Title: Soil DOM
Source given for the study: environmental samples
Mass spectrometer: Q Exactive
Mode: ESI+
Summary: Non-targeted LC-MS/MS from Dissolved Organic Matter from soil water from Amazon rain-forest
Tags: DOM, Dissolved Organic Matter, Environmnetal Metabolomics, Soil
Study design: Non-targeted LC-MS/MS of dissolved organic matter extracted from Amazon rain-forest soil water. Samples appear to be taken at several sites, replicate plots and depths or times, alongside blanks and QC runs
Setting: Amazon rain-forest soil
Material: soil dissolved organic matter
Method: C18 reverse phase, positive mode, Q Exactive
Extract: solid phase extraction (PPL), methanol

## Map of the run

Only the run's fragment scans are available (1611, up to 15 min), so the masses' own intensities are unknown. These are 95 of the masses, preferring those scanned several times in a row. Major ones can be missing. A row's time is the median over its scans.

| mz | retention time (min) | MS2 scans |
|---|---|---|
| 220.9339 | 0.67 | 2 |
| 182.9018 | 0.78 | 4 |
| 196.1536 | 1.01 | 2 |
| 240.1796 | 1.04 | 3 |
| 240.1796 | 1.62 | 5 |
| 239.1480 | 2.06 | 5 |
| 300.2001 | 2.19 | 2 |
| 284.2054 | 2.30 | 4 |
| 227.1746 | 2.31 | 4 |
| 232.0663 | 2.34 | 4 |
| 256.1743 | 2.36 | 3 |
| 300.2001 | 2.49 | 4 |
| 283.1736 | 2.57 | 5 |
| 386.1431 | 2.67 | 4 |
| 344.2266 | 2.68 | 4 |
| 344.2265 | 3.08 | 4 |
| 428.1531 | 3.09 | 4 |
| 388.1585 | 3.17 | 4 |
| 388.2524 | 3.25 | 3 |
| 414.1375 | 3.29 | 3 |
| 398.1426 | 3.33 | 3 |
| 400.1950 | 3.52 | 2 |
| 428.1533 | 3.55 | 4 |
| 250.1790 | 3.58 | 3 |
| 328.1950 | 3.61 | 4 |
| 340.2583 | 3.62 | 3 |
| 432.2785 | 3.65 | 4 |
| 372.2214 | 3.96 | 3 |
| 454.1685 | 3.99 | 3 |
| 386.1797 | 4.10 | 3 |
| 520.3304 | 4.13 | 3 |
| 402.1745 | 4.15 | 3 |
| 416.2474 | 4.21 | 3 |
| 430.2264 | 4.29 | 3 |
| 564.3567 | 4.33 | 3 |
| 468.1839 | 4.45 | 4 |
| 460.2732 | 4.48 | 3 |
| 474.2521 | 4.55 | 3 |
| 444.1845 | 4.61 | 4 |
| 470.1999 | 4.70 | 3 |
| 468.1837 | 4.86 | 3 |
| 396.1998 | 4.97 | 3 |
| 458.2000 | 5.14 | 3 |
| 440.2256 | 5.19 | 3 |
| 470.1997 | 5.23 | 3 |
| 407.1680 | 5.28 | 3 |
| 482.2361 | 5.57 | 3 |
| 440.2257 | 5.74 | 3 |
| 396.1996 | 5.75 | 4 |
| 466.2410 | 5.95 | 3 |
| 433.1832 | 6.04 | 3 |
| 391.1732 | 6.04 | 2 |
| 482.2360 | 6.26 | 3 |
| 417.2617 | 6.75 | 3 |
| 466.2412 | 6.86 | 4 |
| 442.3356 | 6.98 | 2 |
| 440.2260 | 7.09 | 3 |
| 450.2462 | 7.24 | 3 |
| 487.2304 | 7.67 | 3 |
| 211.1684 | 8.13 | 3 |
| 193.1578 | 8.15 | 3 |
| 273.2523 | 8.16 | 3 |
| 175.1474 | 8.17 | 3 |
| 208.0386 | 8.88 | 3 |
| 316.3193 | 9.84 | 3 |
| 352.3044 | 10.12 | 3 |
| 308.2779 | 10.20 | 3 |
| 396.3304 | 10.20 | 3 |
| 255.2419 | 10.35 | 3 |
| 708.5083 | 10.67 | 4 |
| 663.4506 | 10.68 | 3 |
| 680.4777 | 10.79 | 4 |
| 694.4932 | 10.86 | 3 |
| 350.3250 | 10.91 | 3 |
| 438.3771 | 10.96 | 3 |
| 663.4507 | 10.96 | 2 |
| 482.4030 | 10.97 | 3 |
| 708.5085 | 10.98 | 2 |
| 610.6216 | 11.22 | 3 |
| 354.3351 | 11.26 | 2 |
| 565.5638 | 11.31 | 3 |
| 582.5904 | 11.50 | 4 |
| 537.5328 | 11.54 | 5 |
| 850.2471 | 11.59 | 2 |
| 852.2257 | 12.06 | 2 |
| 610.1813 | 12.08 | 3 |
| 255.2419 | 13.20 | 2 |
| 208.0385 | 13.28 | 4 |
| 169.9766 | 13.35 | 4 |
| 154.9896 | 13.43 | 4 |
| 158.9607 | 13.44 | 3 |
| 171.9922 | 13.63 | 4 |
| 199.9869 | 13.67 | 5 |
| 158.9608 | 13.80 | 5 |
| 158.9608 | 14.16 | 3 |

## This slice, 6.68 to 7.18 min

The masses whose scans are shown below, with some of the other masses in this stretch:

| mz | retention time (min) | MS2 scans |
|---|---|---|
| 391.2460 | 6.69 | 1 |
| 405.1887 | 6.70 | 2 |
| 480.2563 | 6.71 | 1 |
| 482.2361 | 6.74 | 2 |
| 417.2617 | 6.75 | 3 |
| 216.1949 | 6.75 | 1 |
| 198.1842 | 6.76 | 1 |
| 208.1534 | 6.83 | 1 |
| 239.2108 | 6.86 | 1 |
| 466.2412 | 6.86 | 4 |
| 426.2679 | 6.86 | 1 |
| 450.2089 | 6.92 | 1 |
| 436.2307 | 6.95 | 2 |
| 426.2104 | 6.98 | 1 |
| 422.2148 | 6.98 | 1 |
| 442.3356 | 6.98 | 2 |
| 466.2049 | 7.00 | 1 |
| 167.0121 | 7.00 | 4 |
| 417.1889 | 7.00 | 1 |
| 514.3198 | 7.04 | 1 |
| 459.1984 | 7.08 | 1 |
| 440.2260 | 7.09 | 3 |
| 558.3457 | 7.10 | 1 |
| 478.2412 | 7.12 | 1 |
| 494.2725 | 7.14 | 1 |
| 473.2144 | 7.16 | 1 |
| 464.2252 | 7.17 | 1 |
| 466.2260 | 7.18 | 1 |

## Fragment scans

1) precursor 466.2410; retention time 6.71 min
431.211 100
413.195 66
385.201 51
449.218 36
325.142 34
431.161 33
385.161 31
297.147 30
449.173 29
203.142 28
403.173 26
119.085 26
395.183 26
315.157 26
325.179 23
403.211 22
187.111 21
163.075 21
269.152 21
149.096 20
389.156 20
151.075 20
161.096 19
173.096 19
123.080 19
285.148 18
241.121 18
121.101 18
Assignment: Ion C24H36NO8+, likely [M+NH4]+ of C24H32O8; structure open. A better scan would help confirm this. Confidence 0.89.
Assigned peaks:
- 413.195: C24H29O6+
- 403.211: C23H31O6+
- 403.173: C22H27O7+
- 395.183: C24H27O5+
- 325.179: C21H25O3+
- 315.157: C19H23O4+
- 285.148: C18H21O3+
- 269.152: C18H21O2+
- 241.121: C16H17O2+
- 203.142: C14H19O+
- 187.111: C13H15O+
- 173.096: C12H13O+
- 163.075: C10H11O2+
- 161.096: C11H13O+
- 151.075: C9H11O2+
- 149.096: C10H13O+
- 123.080: C8H11O+
- 121.101: C9H13+
- 119.085: C9H11+

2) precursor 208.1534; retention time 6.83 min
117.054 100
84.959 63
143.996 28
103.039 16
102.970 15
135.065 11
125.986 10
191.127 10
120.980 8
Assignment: Ion C9H22NO4+, likely [M+NH4]+ of C9H18O4; structure open. Some main peaks are unassigned, so the spectrum may be mixed.

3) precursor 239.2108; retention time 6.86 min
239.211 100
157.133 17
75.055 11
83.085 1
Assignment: Ion C14H27N2O+, likely [M+H]+ of C14H26N2O; structure open. Confidence 0.96.
Assigned peaks:
- 239.211: C14H27N2O+ (precursor)
- 157.133: C8H17N2O+
- 83.085: C6H11+
- 75.055: C2H7N2O+

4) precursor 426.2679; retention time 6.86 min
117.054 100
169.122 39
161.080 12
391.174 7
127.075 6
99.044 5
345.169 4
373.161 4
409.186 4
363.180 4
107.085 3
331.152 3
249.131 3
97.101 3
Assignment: Ion C19H40NO9+, likely [M+NH4]+ of C19H36O9; structure open. Confidence 0.93.
Assigned peaks:
- 169.122: C10H17O2+
- 161.080: C7H13O4+
- 127.075: C7H11O2+
- 117.054: C5H9O3+
- 99.044: C5H7O2+

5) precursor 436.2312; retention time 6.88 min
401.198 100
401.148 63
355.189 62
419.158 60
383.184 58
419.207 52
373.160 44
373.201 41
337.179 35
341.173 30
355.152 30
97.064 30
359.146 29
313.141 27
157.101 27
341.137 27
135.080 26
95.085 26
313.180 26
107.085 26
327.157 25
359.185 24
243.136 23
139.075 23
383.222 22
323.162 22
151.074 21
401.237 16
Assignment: Ion C23H34NO7+, likely [M+NH4]+ of C23H30O7; structure open. Confidence 0.96.
Assigned peaks:
- 383.184: C23H27O5+
- 373.201: C22H29O5+
- 359.185: C21H27O5+
- 359.146: C20H23O6+
- 355.189: C22H27O4+
- 355.152: C21H23O5+
- 341.173: C21H25O4+
- 341.137: C20H21O5+
- 337.179: C22H25O3+
- 327.157: C20H23O4+
- 323.162: C21H23O3+
- 313.180: C20H25O3+
- 243.136: C16H19O2+
- 157.101: C12H13+
- 139.075: C8H11O2+
- 135.080: C9H11O+
- 107.085: C8H11+
- 97.064: C6H9O+
- 95.085: C7H11+

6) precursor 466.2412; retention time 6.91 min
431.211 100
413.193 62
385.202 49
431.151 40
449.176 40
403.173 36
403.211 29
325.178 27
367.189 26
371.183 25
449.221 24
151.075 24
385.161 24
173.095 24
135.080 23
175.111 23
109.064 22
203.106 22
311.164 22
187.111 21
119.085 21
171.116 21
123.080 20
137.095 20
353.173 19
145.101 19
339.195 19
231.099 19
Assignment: Tentative composition C24H36NO8+. Confidence 0.76.
Assigned peaks:
- 413.193: C24H29O6+
- 403.211: C23H31O6+
- 403.173: C22H27O7+
- 371.183: C22H27O5+
- 367.189: C23H27O4+
- 353.173: C22H25O4+
- 339.195: C22H27O3+
- 325.178: C21H25O3+
- 203.106: C13H15O2+
- 187.111: C13H15O+
- 175.111: C12H15O+
- 173.095: C12H13O+
- 171.116: C13H15+
- 151.075: C9H11O2+
- 145.101: C11H13+
- 137.095: C9H13O+
- 135.080: C9H11O+
- 123.080: C8H11O+
- 119.085: C9H11+
- 109.064: C7H9O+

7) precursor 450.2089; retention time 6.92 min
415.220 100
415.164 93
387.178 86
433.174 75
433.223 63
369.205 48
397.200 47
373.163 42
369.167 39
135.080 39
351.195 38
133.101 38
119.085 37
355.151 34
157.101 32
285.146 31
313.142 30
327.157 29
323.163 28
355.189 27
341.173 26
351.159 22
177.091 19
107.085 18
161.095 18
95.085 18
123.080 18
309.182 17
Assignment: Tentative composition C23H32NO8+. Confidence 0.66.
Assigned peaks:
- 387.178: C22H27O6+
- 373.163: C21H25O6+
- 369.167: C22H25O5+
- 355.189: C22H27O4+
- 355.151: C21H23O5+
- 351.159: C22H23O4+
- 341.173: C21H25O4+
- 327.157: C20H23O4+
- 323.163: C21H23O3+
- 313.142: C19H21O4+
- 177.091: C11H13O2+
- 161.095: C11H13O+
- 157.101: C12H13+
- 135.080: C9H11O+
- 133.101: C10H13+
- 123.080: C8H11O+
- 119.085: C9H11+
- 107.085: C8H11+
- 95.085: C7H11+
Candidates for C23H28O8 [M+NH4]+, with the chance of each:
- CC1(C)OC(=O)C=CC2(C)C1CC(=O)C1(C)C2CCC2(C)C(C(=O)O)OC(=O)C3OC321 (23%)
- something else (77%)

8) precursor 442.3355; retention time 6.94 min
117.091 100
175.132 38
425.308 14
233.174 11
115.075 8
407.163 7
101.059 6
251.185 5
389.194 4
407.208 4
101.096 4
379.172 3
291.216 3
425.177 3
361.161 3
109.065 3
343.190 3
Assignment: [M+NH4]+ of C21H44O8, probably PPG (7), CC(O)COC(C)COC(C)COC(C)COC(C)COC(C)COC(C)CO. Confidence 0.73.
Assigned peaks:
- 425.308: C21H45O8+
- 251.185: C12H27O5+
- 233.174: C12H25O4+
- 175.132: C9H19O3+
- 117.091: C6H13O2+
- 115.075: C6H11O2+
- 101.059: C5H9O2+
Candidates for C21H44O8 [M+NH4]+, with the chance of each:
- PPG (7), CC(O)COC(C)COC(C)COC(C)COC(C)COC(C)COC(C)CO (73%)
- CC(O)COCC(C)OCC(C)OCC(C)OCC(C)OCC(C)OCC(C)O (4%)
- something else (23%)

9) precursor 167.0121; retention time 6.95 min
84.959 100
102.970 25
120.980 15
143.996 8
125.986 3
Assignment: Reads as inorganic or metal-containing ion. Confidence 0.80.

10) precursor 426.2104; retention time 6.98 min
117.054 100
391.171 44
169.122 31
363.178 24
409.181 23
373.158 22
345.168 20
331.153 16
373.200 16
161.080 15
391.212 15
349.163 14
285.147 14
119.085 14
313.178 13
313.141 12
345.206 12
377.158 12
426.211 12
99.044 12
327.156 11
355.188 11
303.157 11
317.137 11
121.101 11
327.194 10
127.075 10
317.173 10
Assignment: Ion C21H32NO8+, likely [M+NH4]+ of C21H28O8; structure open. Confidence 0.82.
Assigned peaks:
- 426.211: C21H32NO8+ (precursor)
- 377.158: C20H25O7+
- 363.178: C20H27O6+
- 349.163: C19H25O6+
- 345.168: C20H25O5+
- 331.153: C19H23O5+
- 317.173: C19H25O4+
- 317.137: C18H21O5+
- 313.178: C20H25O3+
- 313.141: C19H21O4+
- 303.157: C18H23O4+
- 285.147: C18H21O3+
- 169.122: C10H17O2+
- 161.080: C7H13O4+
- 127.075: C7H11O2+
- 121.101: C9H13+
- 119.085: C9H11+
- 117.054: C5H9O3+
- 99.044: C5H7O2+

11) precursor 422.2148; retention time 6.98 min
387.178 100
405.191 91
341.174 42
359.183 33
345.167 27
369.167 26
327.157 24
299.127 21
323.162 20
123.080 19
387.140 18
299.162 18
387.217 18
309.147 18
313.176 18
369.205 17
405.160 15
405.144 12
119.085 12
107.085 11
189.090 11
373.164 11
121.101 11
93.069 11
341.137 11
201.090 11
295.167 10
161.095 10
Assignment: Ion C22H32NO7+, likely [M+NH4]+ of C22H28O7; structure open. Confidence 0.94.
Assigned peaks:
- 405.191: C22H29O7+
- 387.178: C22H27O6+
- 373.164: C21H25O6+
- 369.167: C22H25O5+
- 359.183: C21H27O5+
- 345.167: C20H25O5+
- 341.174: C21H25O4+
- 341.137: C20H21O5+
- 327.157: C20H23O4+
- 323.162: C21H23O3+
- 309.147: C20H21O3+
- 299.162: C19H23O3+
- 295.167: C20H23O2+
- 201.090: C13H13O2+
- 189.090: C12H13O2+
- 161.095: C11H13O+
- 123.080: C8H11O+
- 121.101: C9H13+
- 119.085: C9H11+
- 107.085: C8H11+
- 93.069: C7H9+

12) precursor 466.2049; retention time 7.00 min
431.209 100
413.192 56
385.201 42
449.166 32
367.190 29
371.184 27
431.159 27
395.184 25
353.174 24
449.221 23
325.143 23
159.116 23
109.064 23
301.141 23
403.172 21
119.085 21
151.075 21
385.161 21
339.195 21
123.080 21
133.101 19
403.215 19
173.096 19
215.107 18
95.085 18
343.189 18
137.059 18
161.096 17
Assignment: By mass alone: 159.116 C12H15+, 151.075 C9H11O2+, 137.059 C8H9O2+, 133.101 C10H13+, 123.080 C8H11O+, 119.085 C9H11+, 109.064 C7H9O+, 95.085 C7H11+. No formula scored well. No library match.

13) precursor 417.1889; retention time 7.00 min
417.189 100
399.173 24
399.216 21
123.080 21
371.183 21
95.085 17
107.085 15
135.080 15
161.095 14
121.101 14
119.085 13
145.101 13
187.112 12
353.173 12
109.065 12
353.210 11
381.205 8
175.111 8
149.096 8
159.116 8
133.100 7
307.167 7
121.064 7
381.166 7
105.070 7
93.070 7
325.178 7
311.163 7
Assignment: Tentative composition C23H29O7+. Confidence 0.58.
Assigned peaks:
- 417.189: C23H29O7+ (precursor)
- 371.183: C22H27O5+
- 353.173: C22H25O4+
- 325.178: C21H25O3+
- 311.163: C20H23O3+
- 187.112: C13H15O+
- 175.111: C12H15O+
- 161.095: C11H13O+
- 159.116: C12H15+
- 149.096: C10H13O+
- 145.101: C11H13+
- 135.080: C9H11O+
- 133.100: C10H13+
- 123.080: C8H11O+
- 121.101: C9H13+
- 121.064: C8H9O+
- 119.085: C9H11+
- 109.065: C7H9O+
- 107.085: C8H11+
- 105.070: C8H9+
- 95.085: C7H11+
- 93.070: C7H9+

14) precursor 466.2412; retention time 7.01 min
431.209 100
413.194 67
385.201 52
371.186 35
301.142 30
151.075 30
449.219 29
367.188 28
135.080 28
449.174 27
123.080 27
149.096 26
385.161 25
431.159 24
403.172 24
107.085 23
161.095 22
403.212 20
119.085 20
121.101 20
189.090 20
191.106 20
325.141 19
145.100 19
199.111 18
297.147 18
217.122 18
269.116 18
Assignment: Tentative composition C24H36NO8+. Confidence 0.81.
Assigned peaks:
- 413.194: C24H29O6+
- 367.188: C23H27O4+
- 301.142: C18H21O4+
- 217.122: C14H17O2+
- 199.111: C14H15O+
- 191.106: C12H15O2+
- 189.090: C12H13O2+
- 161.095: C11H13O+
- 151.075: C9H11O2+
- 149.096: C10H13O+
- 145.100: C11H13+
- 135.080: C9H11O+
- 123.080: C8H11O+
- 121.101: C9H13+
- 119.085: C9H11+
- 107.085: C8H11+

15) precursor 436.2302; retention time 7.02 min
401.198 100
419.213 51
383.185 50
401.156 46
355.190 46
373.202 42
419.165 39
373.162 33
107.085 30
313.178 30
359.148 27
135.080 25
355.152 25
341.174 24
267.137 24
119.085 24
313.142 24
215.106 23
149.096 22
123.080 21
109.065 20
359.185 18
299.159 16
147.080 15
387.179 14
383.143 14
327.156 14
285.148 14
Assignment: Ion C23H34NO7+, likely [M+NH4]+ of C23H30O7; structure open. Confidence 0.91.
Assigned peaks:
- 387.179: C22H27O6+
- 373.162: C21H25O6+
- 359.185: C21H27O5+
- 359.148: C20H23O6+
- 355.190: C22H27O4+
- 355.152: C21H23O5+
- 341.174: C21H25O4+
- 313.178: C20H25O3+
- 285.148: C18H21O3+
- 215.106: C14H15O2+
- 149.096: C10H13O+
- 147.080: C10H11O+
- 135.080: C9H11O+
- 123.080: C8H11O+
- 119.085: C9H11+
- 109.065: C7H9O+
- 107.085: C8H11+

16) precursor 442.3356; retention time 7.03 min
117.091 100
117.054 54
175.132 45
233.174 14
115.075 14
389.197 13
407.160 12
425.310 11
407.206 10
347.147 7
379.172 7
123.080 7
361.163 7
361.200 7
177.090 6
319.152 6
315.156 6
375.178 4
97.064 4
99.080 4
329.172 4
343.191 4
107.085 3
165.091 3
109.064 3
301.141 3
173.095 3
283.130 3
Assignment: Likely PPG (7), CC(O)COC(C)COC(C)COC(C)COC(C)COC(C)COC(C)CO or a close isomer (C21H44O8, [M+NH4]+). A better scan would help confirm this. Confidence 0.71.
Assigned peaks:
- 425.310: C21H45O8+
- 233.174: C12H25O4+
- 177.090: C11H13O2+
- 175.132: C9H19O3+
- 123.080: C8H11O+
- 117.091: C6H13O2+
- 117.054: C5H9O3+
- 115.075: C6H11O2+
Candidates for C21H44O8 [M+NH4]+, with the chance of each:
- PPG (7), CC(O)COC(C)COC(C)COC(C)COC(C)COC(C)COC(C)CO (15%)
- something else (85%)

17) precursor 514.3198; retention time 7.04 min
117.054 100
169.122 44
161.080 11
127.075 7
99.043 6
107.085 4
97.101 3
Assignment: Ion C23H48NO11+, likely [M+NH4]+ of C23H44O11; structure open. Confidence 0.94.
Assigned peaks:
- 169.122: C10H17O2+
- 161.080: C7H13O4+
- 127.075: C7H11O2+
- 117.054: C5H9O3+
- 99.043: C5H7O2+

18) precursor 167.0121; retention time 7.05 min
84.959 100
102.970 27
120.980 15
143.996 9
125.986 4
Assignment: Reads as inorganic or metal-containing ion. Confidence 0.80.

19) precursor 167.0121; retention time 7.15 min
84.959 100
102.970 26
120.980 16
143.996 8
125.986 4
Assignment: Reads as inorganic or metal-containing ion. Confidence 0.80.

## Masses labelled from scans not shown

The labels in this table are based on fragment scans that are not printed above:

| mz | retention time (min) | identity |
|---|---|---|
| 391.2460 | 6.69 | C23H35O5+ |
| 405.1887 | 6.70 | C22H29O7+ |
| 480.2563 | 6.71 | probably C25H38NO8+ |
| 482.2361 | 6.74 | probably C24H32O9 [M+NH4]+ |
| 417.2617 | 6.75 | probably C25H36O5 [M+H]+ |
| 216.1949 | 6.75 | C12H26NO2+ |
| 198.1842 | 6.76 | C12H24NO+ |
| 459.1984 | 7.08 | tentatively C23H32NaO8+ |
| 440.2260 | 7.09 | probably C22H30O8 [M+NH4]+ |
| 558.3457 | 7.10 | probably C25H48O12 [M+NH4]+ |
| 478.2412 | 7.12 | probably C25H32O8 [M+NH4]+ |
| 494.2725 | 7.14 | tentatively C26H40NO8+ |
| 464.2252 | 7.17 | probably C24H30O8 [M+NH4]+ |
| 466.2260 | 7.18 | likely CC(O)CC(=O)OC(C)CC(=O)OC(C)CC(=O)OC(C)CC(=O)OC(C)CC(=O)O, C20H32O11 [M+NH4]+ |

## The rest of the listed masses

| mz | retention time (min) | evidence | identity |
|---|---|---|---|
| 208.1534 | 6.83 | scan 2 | probably C9H18O4 [M+NH4]+ (the spectrum may be mixed) |
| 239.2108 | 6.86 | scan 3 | probably C14H26N2O [M+H]+ |
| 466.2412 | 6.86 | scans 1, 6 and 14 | probably C24H32O8 [M+NH4]+ |
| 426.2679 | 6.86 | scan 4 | probably C19H36O9 [M+NH4]+ |
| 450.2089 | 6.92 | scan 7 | tentatively C23H32NO8+ |
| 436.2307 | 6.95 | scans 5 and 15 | probably C23H30O7 [M+NH4]+ |
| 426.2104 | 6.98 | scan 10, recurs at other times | probably C21H28O8 [M+NH4]+ (perhaps background, or a peak's tail) |
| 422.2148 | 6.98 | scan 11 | probably C22H28O7 [M+NH4]+ |
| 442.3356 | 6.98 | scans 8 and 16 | likely PPG (7), C21H44O8 [M+NH4]+, usually a lab contaminant |
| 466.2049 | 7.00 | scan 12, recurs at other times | unknown (perhaps background, or a peak's tail) |
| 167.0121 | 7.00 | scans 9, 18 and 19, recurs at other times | probably an inorganic or metal-containing ion (perhaps background, or a peak's tail) |
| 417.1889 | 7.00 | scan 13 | tentatively C23H29O7+ |
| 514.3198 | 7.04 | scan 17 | probably C23H44O11 [M+NH4]+ |
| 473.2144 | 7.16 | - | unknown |